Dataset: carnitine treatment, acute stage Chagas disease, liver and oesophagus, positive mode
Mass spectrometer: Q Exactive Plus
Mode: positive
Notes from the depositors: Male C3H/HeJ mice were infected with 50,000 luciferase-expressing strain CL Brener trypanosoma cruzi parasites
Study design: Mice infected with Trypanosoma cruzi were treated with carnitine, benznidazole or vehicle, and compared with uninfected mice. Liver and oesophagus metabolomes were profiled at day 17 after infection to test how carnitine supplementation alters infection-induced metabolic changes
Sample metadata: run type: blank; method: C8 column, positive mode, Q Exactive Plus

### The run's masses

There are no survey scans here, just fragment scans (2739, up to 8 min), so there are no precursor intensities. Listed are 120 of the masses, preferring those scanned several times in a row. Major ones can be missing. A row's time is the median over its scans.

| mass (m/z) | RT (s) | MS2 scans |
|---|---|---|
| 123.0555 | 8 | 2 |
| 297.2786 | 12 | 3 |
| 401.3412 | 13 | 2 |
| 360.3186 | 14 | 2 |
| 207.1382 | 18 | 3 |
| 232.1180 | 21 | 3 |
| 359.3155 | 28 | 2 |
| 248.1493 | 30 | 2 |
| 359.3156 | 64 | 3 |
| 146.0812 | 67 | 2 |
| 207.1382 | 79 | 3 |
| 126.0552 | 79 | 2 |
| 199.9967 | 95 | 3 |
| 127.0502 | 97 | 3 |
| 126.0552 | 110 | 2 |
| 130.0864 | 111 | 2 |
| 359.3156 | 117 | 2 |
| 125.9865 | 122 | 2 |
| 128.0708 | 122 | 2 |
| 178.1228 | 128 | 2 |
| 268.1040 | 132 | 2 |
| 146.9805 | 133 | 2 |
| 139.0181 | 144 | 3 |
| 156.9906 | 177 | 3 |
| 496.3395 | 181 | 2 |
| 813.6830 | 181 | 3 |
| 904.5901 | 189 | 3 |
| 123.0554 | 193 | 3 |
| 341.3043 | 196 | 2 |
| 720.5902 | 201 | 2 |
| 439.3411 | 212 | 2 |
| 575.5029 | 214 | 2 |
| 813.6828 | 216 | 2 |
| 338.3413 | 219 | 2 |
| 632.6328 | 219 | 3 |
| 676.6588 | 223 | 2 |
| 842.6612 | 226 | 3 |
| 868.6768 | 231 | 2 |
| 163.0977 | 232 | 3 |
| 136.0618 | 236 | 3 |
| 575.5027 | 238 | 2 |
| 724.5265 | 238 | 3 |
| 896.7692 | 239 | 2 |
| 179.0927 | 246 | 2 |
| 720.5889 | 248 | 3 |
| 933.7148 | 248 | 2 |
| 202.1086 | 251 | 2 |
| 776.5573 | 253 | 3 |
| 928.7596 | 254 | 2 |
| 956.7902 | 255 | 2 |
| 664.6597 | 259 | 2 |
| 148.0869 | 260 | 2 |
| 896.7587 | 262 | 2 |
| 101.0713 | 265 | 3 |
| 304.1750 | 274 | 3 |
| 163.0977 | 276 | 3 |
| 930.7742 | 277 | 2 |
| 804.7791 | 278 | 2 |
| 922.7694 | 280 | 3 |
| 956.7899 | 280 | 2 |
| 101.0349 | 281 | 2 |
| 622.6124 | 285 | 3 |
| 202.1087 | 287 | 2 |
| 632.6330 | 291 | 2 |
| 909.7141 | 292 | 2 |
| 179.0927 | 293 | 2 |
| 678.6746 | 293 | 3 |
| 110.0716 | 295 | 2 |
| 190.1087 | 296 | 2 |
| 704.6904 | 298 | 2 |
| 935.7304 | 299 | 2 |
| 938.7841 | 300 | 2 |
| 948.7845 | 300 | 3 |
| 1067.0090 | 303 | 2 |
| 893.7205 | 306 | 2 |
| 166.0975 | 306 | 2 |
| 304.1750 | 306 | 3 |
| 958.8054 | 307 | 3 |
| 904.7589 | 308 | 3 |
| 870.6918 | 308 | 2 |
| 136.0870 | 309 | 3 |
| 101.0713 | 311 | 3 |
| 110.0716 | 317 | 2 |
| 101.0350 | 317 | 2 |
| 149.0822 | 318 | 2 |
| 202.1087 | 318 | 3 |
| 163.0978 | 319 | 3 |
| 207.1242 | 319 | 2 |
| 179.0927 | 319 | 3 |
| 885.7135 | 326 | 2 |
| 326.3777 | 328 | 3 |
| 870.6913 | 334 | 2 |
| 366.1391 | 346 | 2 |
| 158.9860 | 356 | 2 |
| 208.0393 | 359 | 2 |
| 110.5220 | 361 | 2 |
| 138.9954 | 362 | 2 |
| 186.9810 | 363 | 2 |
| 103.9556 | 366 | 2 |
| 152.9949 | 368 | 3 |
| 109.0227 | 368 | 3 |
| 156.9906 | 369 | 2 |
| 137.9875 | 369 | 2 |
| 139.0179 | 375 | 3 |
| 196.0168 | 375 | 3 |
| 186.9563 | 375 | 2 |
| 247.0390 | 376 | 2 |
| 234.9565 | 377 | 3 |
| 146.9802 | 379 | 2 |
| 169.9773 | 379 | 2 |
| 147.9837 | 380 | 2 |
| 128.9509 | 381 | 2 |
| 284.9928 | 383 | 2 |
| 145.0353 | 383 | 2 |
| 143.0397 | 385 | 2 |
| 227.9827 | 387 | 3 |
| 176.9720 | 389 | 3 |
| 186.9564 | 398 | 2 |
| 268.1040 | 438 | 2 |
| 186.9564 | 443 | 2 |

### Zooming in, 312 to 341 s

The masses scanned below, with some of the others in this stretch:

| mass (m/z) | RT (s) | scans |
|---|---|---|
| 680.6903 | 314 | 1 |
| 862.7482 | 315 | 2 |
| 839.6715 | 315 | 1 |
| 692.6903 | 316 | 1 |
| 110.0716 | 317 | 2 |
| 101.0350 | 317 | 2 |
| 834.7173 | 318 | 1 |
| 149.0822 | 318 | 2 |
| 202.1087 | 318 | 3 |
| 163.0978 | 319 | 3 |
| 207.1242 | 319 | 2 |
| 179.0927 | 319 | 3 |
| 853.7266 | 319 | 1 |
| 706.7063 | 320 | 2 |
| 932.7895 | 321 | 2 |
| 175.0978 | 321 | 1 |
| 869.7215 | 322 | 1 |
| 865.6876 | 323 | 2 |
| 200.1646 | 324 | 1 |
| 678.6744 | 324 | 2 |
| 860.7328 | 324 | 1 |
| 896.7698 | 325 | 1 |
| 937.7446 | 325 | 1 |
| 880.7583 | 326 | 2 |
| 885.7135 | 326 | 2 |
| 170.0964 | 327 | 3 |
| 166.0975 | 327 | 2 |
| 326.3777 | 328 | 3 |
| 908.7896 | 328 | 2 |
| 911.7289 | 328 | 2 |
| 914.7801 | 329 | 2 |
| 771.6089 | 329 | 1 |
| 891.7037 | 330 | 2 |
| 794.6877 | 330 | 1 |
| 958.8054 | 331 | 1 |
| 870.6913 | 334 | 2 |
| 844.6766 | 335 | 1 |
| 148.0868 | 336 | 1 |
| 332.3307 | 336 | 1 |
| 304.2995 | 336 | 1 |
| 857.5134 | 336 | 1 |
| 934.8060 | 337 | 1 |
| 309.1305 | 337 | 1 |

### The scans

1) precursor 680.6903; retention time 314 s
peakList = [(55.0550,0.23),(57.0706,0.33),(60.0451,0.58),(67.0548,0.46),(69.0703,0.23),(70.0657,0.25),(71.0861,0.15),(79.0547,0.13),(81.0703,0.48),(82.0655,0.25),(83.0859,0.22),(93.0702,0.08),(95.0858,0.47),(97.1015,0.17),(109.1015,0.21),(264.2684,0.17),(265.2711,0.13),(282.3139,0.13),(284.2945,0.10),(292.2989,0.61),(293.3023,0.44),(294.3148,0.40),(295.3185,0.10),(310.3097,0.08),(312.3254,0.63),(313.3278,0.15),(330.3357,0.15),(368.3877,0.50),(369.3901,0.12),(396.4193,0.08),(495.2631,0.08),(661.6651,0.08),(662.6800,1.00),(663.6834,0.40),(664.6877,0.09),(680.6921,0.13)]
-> C44H90NO3+; most likely C44H89NO3 as [M+H]+. No structure assigned. Estimated probability 0.98. Class: Sphingolipids.
Peaks:
- 680.6921: precursor
- 662.6800: C44H88NO2+ (H2O lost)
- 284.2945: C18H38NO+
- 264.2684: C18H34N+
- 109.1015: C8H13+
- 97.1015: C7H13+
- 95.0858: C7H11+
- 93.0702: C7H9+
- 83.0859: C6H11+
- 82.0655: C5H8N+
- 81.0703: C6H9+
- 79.0547: C6H7+
- 71.0861: C5H11+
- 70.0657: C4H8N+
- 69.0703: C5H9+
- 67.0548: C5H7+
- 60.0451: C2H6NO+
- 57.0706: C4H9+
- 55.0550: C4H7+

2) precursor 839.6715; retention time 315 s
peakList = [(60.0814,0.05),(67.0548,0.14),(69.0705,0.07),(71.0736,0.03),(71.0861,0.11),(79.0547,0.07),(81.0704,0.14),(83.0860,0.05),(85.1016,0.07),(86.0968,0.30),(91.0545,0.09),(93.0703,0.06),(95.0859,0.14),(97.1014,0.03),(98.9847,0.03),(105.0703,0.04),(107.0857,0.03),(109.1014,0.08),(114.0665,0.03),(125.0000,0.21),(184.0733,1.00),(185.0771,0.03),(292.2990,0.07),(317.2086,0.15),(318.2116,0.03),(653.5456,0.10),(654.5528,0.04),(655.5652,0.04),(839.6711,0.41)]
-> By mass alone: 109.1014 C8H13+, 95.0859 C7H11+, 93.0703 C7H9+, 91.0545 C7H7+, 86.0968 C5H12N+, 85.1016 C6H13+, 81.0704 C6H9+, 79.0547 C6H7+, 71.0861 C5H11+, 69.0705 C5H9+, 67.0548 C5H7+, 60.0814 C3H10N+.

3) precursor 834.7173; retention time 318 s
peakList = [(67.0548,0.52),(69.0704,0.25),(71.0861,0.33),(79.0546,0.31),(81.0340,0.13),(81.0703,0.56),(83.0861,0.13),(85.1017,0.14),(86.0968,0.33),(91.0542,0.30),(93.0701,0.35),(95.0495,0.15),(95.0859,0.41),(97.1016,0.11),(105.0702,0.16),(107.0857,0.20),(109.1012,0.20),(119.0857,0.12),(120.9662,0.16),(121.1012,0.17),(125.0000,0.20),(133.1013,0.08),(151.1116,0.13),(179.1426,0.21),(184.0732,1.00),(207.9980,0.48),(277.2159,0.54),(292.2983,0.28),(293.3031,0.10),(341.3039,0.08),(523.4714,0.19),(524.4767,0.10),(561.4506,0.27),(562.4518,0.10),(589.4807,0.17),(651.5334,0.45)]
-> By mass alone: 133.1013 C10H13+, 119.0857 C9H11+, 109.1012 C8H13+, 107.0857 C8H11+, 105.0702 C8H9+, 97.1016 C7H13+, 95.0859 C7H11+, 95.0495 C6H7O+, 93.0701 C7H9+, 91.0542 C7H7+, 86.0968 C5H12N+, 85.1017 C6H13+, 83.0861 C6H11+, 81.0703 C6H9+, 81.0340 C5H5O+, 79.0546 C6H7+, 71.0861 C5H11+, 69.0704 C5H9+, 67.0548 C5H7+.

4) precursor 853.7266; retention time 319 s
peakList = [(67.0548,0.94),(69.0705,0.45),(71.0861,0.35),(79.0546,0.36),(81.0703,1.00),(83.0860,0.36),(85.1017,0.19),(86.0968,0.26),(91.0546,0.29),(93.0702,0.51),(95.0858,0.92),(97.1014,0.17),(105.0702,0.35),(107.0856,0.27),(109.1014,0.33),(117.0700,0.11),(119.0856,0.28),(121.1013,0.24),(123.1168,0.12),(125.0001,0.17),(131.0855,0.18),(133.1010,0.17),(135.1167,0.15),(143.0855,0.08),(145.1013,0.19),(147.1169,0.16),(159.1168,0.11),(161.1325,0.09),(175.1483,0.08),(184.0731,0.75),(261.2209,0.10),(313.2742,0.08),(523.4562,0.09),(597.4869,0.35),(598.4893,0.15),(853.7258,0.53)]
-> By mass alone: 161.1325 C12H17+, 159.1168 C12H15+, 147.1169 C11H15+, 145.1013 C11H13+, 143.0855 C11H11+, 135.1167 C10H15+, 133.1010 C10H13+, 131.0855 C10H11+, 123.1168 C9H15+, 119.0856 C9H11+, 117.0700 C9H9+, 109.1014 C8H13+, 107.0856 C8H11+, 105.0702 C8H9+, 97.1014 C7H13+, 95.0858 C7H11+, 93.0702 C7H9+, 91.0546 C7H7+, 86.0968 C5H12N+, 85.1017 C6H13+, 83.0860 C6H11+, 81.0703 C6H9+, 79.0546 C6H7+, 71.0861 C5H11+, 69.0705 C5H9+, 67.0548 C5H7+.

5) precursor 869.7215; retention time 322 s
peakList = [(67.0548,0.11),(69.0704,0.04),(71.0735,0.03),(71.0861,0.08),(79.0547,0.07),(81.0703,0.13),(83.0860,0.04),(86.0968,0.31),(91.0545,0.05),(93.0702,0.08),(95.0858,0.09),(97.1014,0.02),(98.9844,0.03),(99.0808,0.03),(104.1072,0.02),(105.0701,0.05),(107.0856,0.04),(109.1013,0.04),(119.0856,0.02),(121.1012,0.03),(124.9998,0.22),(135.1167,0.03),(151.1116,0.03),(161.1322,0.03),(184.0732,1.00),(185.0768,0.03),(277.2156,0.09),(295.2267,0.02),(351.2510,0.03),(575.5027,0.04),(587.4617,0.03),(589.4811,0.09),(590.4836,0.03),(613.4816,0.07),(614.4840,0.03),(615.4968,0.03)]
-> By mass alone: 105.0701 C8H9+, 95.0858 C7H11+, 93.0702 C7H9+, 91.0545 C7H7+, 86.0968 C5H12N+, 81.0703 C6H9+, 79.0547 C6H7+, 71.0861 C5H11+, 67.0548 C5H7+.

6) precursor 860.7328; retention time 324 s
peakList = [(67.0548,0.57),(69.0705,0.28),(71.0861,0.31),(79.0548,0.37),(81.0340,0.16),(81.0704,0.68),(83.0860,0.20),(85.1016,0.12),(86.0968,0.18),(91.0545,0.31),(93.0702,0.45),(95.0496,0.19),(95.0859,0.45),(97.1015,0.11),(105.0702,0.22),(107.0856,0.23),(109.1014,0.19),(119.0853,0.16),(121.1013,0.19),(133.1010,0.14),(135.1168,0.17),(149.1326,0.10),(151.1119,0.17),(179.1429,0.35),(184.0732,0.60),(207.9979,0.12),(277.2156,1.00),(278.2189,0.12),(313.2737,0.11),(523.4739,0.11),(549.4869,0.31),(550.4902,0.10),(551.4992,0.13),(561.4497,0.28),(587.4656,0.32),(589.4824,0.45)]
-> By mass alone: 151.1119 C10H15O+, 149.1326 C11H17+, 135.1168 C10H15+, 133.1010 C10H13+, 119.0853 C9H11+, 109.1014 C8H13+, 107.0856 C8H11+, 105.0702 C8H9+, 97.1015 C7H13+, 95.0859 C7H11+, 95.0496 C6H7O+, 93.0702 C7H9+, 91.0545 C7H7+, 86.0968 C5H12N+, 85.1016 C6H13+, 83.0860 C6H11+, 81.0704 C6H9+, 81.0340 C5H5O+, 79.0548 C6H7+, 71.0861 C5H11+, 69.0705 C5H9+, 67.0548 C5H7+.

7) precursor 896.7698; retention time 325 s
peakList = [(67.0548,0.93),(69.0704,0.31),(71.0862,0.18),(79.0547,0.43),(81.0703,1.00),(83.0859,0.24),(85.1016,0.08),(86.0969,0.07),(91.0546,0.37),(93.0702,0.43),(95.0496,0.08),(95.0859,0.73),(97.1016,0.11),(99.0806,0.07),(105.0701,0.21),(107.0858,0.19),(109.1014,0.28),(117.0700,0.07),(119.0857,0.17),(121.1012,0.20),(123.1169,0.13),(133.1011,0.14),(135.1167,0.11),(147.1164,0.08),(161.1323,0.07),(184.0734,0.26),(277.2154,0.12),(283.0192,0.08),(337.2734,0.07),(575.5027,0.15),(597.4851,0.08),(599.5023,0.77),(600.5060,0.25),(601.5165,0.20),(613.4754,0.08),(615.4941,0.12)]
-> triacylglycerol; TG 54:6; C57H98O6; [M+NH4]+.
Peaks:
- 575.5027: C37H67O4+
- 337.2734: C21H37O3+
- 161.1323: C12H17+
- 147.1164: C11H15+
- 135.1167: C10H15+
- 133.1011: C10H13+
- 123.1169: C9H15+
- 119.0857: C9H11+
- 117.0700: C9H9+
- 109.1014: C8H13+
- 107.0858: C8H11+
- 105.0701: C8H9+
- 99.0806: C6H11O+
- 97.1016: C7H13+
- 95.0859: C7H11+
- 95.0496: C6H7O+
- 93.0702: C7H9+
- 91.0546: C7H7+
- 85.1016: C6H13+
- 83.0859: C6H11+
- 81.0703: C6H9+
- 79.0547: C6H7+
- 71.0862: C5H11+
- 69.0704: C5H9+
- 67.0548: C5H7+

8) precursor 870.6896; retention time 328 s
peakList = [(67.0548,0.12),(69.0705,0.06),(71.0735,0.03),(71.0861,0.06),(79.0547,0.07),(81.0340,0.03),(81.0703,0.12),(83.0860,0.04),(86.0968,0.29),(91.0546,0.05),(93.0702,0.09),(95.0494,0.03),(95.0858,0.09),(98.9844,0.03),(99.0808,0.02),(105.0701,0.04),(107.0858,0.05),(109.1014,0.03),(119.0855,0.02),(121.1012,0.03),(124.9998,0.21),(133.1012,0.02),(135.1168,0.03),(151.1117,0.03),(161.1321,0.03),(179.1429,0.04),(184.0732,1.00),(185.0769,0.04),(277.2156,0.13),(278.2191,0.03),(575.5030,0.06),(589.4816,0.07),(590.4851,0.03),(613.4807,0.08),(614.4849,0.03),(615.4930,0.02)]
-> By mass alone: 95.0858 C7H11+, 93.0702 C7H9+, 86.0968 C5H12N+, 81.0703 C6H9+, 79.0547 C6H7+, 71.0861 C5H11+, 69.0705 C5H9+, 67.0548 C5H7+.

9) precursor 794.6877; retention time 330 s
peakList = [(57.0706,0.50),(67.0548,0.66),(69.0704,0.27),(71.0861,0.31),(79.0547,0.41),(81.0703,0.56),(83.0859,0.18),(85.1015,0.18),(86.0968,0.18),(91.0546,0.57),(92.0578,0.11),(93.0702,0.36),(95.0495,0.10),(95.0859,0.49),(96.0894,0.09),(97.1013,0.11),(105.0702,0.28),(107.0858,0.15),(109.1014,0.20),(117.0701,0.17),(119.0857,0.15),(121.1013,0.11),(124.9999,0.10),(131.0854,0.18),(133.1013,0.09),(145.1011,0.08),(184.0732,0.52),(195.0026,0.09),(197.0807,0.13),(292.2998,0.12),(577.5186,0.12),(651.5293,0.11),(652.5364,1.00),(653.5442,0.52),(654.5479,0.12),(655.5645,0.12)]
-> By mass alone: 145.1011 C11H13+, 133.1013 C10H13+, 131.0854 C10H11+, 119.0857 C9H11+, 117.0701 C9H9+, 109.1014 C8H13+, 107.0858 C8H11+, 105.0702 C8H9+, 97.1013 C7H13+, 95.0859 C7H11+, 95.0495 C6H7O+, 93.0702 C7H9+, 91.0546 C7H7+, 86.0968 C5H12N+, 85.1015 C6H13+, 83.0859 C6H11+, 81.0703 C6H9+, 79.0547 C6H7+, 71.0861 C5H11+, 69.0704 C5H9+, 67.0548 C5H7+, 57.0706 C4H9+.

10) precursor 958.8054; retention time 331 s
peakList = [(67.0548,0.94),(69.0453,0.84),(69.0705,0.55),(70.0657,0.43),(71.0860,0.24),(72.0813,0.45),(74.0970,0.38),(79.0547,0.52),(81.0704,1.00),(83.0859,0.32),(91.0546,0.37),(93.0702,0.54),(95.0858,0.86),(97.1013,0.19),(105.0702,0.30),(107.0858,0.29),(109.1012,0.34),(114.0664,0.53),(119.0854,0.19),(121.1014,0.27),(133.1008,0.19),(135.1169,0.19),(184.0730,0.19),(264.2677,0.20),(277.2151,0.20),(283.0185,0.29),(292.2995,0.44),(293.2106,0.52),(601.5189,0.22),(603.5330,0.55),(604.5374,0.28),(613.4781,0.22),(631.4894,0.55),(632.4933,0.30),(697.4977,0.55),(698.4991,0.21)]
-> By mass alone: 135.1169 C10H15+, 119.0854 C9H11+, 114.0664 C4H8N3O+, 109.1012 C8H13+, 107.0858 C8H11+, 105.0702 C8H9+, 97.1013 C7H13+, 95.0858 C7H11+, 93.0702 C7H9+, 91.0546 C7H7+, 83.0859 C6H11+, 81.0704 C6H9+, 79.0547 C6H7+, 74.0970 C4H12N+, 72.0813 C4H10N+, 71.0860 C5H11+, 70.0657 C4H8N+, 69.0705 C5H9+, 69.0453 C3H5N2+, 67.0548 C5H7+.

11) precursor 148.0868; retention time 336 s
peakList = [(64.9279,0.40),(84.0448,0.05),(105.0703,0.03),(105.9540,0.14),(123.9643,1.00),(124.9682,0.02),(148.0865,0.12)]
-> Ion formula probably C8H10N3+. May be an in-source fragment. Some main peaks are unassigned, so the spectrum may be mixed.

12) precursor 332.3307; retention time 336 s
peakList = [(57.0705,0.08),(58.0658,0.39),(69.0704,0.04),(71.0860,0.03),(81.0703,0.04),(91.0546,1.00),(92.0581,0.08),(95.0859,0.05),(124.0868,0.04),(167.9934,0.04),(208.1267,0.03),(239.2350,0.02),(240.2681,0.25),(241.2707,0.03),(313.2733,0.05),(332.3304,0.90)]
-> Tentatively Benzyl-dimethyl-tetradecylammonium, CCCCCCCCCCCCCC[N+](C)(C)Cc1ccccc1 or a related isomer (C23H42N, [M]+). Estimated probability 0.60. Class: Benzene and substituted derivatives.
Peaks:
- 332.3304: precursor
- 95.0859: C7H11+
- 91.0546: C7H7+
- 81.0703: C6H9+
- 69.0704: C5H9+
- 58.0658: C3H8N+
- 57.0705: C4H9+

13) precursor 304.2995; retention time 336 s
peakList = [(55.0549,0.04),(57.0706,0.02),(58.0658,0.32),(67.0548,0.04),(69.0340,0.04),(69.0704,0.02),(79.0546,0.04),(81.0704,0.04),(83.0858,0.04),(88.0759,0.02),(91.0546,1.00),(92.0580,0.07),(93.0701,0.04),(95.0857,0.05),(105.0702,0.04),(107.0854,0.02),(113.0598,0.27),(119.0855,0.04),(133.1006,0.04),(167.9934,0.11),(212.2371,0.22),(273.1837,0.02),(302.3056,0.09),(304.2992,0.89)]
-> Tentatively Benzododecinium, CCCCCCCCCCCC[N+](C)(C)Cc1ccccc1 or a related isomer (C21H38N, [M]+). Estimated probability 0.63.
Peaks:
- 304.2992: precursor
- 212.2371: C14H30N+ (C7H8 lost)
- 133.1006: C10H13+ (C11H25N lost)
- 119.0855: C9H11+ (C12H27N lost)
- 95.0857: C7H11+
- 91.0546: C7H7+
- 81.0704: C6H9+
- 79.0546: C6H7+
- 67.0548: C5H7+
- 58.0658: C3H8N+
- 55.0549: C4H7+

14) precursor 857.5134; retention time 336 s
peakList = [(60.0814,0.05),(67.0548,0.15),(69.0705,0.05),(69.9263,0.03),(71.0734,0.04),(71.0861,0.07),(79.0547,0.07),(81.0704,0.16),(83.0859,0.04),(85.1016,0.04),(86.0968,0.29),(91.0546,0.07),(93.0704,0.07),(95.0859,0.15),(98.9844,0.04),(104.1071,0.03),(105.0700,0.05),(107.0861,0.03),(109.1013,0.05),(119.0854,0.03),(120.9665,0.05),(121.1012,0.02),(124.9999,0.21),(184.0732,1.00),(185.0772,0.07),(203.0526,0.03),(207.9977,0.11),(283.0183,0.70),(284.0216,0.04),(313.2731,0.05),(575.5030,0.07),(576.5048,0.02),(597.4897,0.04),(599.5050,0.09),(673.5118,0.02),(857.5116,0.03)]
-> By mass alone: 109.1013 C8H13+, 95.0859 C7H11+, 93.0704 C7H9+, 91.0546 C7H7+, 86.0968 C5H12N+, 81.0704 C6H9+, 79.0547 C6H7+, 71.0861 C5H11+, 69.0705 C5H9+, 67.0548 C5H7+.

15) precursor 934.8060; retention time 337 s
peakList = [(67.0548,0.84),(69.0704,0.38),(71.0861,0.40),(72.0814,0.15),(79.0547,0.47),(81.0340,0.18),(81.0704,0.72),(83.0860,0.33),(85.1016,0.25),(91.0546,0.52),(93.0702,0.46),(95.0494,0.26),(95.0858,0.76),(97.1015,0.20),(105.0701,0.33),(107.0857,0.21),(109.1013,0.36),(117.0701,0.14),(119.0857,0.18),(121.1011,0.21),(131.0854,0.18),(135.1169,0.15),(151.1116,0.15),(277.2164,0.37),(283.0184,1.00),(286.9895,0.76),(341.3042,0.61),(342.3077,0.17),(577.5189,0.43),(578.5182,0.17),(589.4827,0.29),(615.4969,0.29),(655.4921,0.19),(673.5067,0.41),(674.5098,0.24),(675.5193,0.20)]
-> By mass alone: 135.1169 C10H15+, 131.0854 C10H11+, 119.0857 C9H11+, 117.0701 C9H9+, 109.1013 C8H13+, 107.0857 C8H11+, 105.0701 C8H9+, 97.1015 C7H13+, 95.0858 C7H11+, 95.0494 C6H7O+, 93.0702 C7H9+, 91.0546 C7H7+, 85.1016 C6H13+, 83.0860 C6H11+, 81.0704 C6H9+, 81.0340 C5H5O+, 79.0547 C6H7+, 72.0814 C4H10N+, 71.0861 C5H11+, 69.0704 C5H9+, 67.0548 C5H7+.

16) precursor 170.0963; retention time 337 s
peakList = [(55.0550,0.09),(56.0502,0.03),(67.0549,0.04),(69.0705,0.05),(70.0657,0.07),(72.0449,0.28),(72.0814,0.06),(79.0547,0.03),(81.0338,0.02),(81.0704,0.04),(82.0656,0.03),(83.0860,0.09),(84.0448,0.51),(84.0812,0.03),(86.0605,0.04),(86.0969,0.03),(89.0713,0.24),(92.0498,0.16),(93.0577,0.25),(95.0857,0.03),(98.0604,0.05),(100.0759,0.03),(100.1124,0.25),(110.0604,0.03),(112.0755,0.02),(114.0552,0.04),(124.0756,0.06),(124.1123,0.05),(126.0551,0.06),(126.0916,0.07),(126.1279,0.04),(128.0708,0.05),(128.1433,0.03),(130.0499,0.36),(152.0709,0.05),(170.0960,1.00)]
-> Ion formula C12H12N+; adduct and structure open. Some main peaks are unassigned, so the spectrum may be mixed.

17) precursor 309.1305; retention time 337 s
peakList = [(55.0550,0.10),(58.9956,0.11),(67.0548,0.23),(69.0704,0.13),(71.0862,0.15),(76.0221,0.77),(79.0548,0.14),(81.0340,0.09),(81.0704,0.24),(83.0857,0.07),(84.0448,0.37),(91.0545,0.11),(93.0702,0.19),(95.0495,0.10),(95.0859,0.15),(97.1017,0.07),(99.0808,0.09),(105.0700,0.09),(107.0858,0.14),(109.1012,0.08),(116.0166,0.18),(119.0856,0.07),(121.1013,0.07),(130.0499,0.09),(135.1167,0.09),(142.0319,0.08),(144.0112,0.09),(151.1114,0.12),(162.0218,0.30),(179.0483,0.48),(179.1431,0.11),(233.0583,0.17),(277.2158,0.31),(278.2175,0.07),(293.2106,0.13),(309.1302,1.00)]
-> By mass alone: 135.1167 C10H15+, 130.0499 C5H8NO3+, 119.0856 C9H11+, 109.1012 C8H13+, 107.0858 C8H11+, 105.0700 C8H9+, 99.0808 C6H11O+, 97.1017 C7H13+, 95.0859 C7H11+, 95.0495 C6H7O+, 93.0702 C7H9+, 91.0545 C7H7+, 84.0448 C4H6NO+, 83.0857 C6H11+, 81.0704 C6H9+, 81.0340 C5H5O+, 79.0548 C6H7+, 71.0862 C5H11+, 69.0704 C5H9+, 67.0548 C5H7+. Formula candidates: C12H25N2O3S2+ 0.09.

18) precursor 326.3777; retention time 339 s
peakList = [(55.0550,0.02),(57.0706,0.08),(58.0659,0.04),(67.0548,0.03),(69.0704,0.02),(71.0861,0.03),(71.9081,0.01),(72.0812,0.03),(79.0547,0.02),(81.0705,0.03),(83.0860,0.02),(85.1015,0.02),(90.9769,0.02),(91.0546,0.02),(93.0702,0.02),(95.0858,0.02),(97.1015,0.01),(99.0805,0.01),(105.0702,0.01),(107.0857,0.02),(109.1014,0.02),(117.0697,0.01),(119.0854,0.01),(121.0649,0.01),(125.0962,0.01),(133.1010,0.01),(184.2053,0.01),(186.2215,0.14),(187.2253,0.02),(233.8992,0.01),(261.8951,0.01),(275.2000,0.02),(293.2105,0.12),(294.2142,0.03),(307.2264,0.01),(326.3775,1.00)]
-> Likely Didecyl-dimethylammonium, CCCCCCCCCC[N+](C)(C)CCCCCCCCCC or a close isomer (C22H48N, [M]+). Estimated probability 0.88. Class: Organonitrogen compounds.
Peaks:
- 326.3775: precursor
- 186.2215: C12H28N+ (C10H20 lost)
- 97.1015: C7H13+
- 85.1015: C6H13+
- 83.0860: C6H11+
- 72.0812: C4H10N+
- 71.0861: C5H11+
- 69.0704: C5H9+
- 58.0659: C3H8N+
- 57.0706: C4H9+
- 55.0550: C4H7+

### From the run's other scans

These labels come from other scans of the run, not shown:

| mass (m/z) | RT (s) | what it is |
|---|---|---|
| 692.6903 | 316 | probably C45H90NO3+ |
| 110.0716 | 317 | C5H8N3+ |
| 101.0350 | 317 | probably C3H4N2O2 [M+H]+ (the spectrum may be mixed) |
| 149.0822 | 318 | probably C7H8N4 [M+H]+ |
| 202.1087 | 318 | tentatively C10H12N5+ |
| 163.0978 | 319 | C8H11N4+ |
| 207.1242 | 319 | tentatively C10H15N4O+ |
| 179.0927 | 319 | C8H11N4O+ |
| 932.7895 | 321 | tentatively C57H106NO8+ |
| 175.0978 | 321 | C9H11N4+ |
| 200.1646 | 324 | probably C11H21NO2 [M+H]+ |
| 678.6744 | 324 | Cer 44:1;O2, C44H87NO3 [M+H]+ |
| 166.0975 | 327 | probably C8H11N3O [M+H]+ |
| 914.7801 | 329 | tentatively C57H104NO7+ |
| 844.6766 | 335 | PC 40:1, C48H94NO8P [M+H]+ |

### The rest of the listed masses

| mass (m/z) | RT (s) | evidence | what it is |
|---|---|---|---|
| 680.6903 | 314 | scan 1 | probably C44H89NO3 [M+H]+ |
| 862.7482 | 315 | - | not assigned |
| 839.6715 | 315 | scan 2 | not assigned |
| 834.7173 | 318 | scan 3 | not assigned |
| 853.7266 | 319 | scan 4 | not assigned |
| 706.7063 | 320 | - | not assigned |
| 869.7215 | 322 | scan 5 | not assigned |
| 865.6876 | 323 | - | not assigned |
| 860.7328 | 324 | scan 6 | not assigned |
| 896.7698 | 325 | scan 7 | TG 54:6, C57H98O6 [M+NH4]+ |
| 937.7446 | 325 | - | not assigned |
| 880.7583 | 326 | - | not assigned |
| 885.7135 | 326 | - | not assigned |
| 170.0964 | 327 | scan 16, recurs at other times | probably C12H12N+ (the spectrum may be mixed) (perhaps background, or a peak's tail) |
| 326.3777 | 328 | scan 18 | likely Didecyl-dimethylammonium or an isomer, C22H48N [M]+, usually a lab contaminant |
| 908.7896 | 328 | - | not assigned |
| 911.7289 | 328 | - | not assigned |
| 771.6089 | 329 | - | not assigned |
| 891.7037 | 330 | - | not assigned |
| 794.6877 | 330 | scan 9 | not assigned |
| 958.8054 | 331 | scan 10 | not assigned |
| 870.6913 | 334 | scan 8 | not assigned |
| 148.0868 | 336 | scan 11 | tentatively C8H10N3+ (the spectrum may be mixed) |
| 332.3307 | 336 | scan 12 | tentatively Benzyl-dimethyl-tetradecylammonium or an isomer, C23H42N [M]+, usually a lab contaminant |
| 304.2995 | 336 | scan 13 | tentatively Benzododecinium or an isomer, C21H38N [M]+, usually a lab contaminant |
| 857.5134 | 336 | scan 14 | not assigned |
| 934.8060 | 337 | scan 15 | not assigned |
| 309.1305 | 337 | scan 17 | not assigned |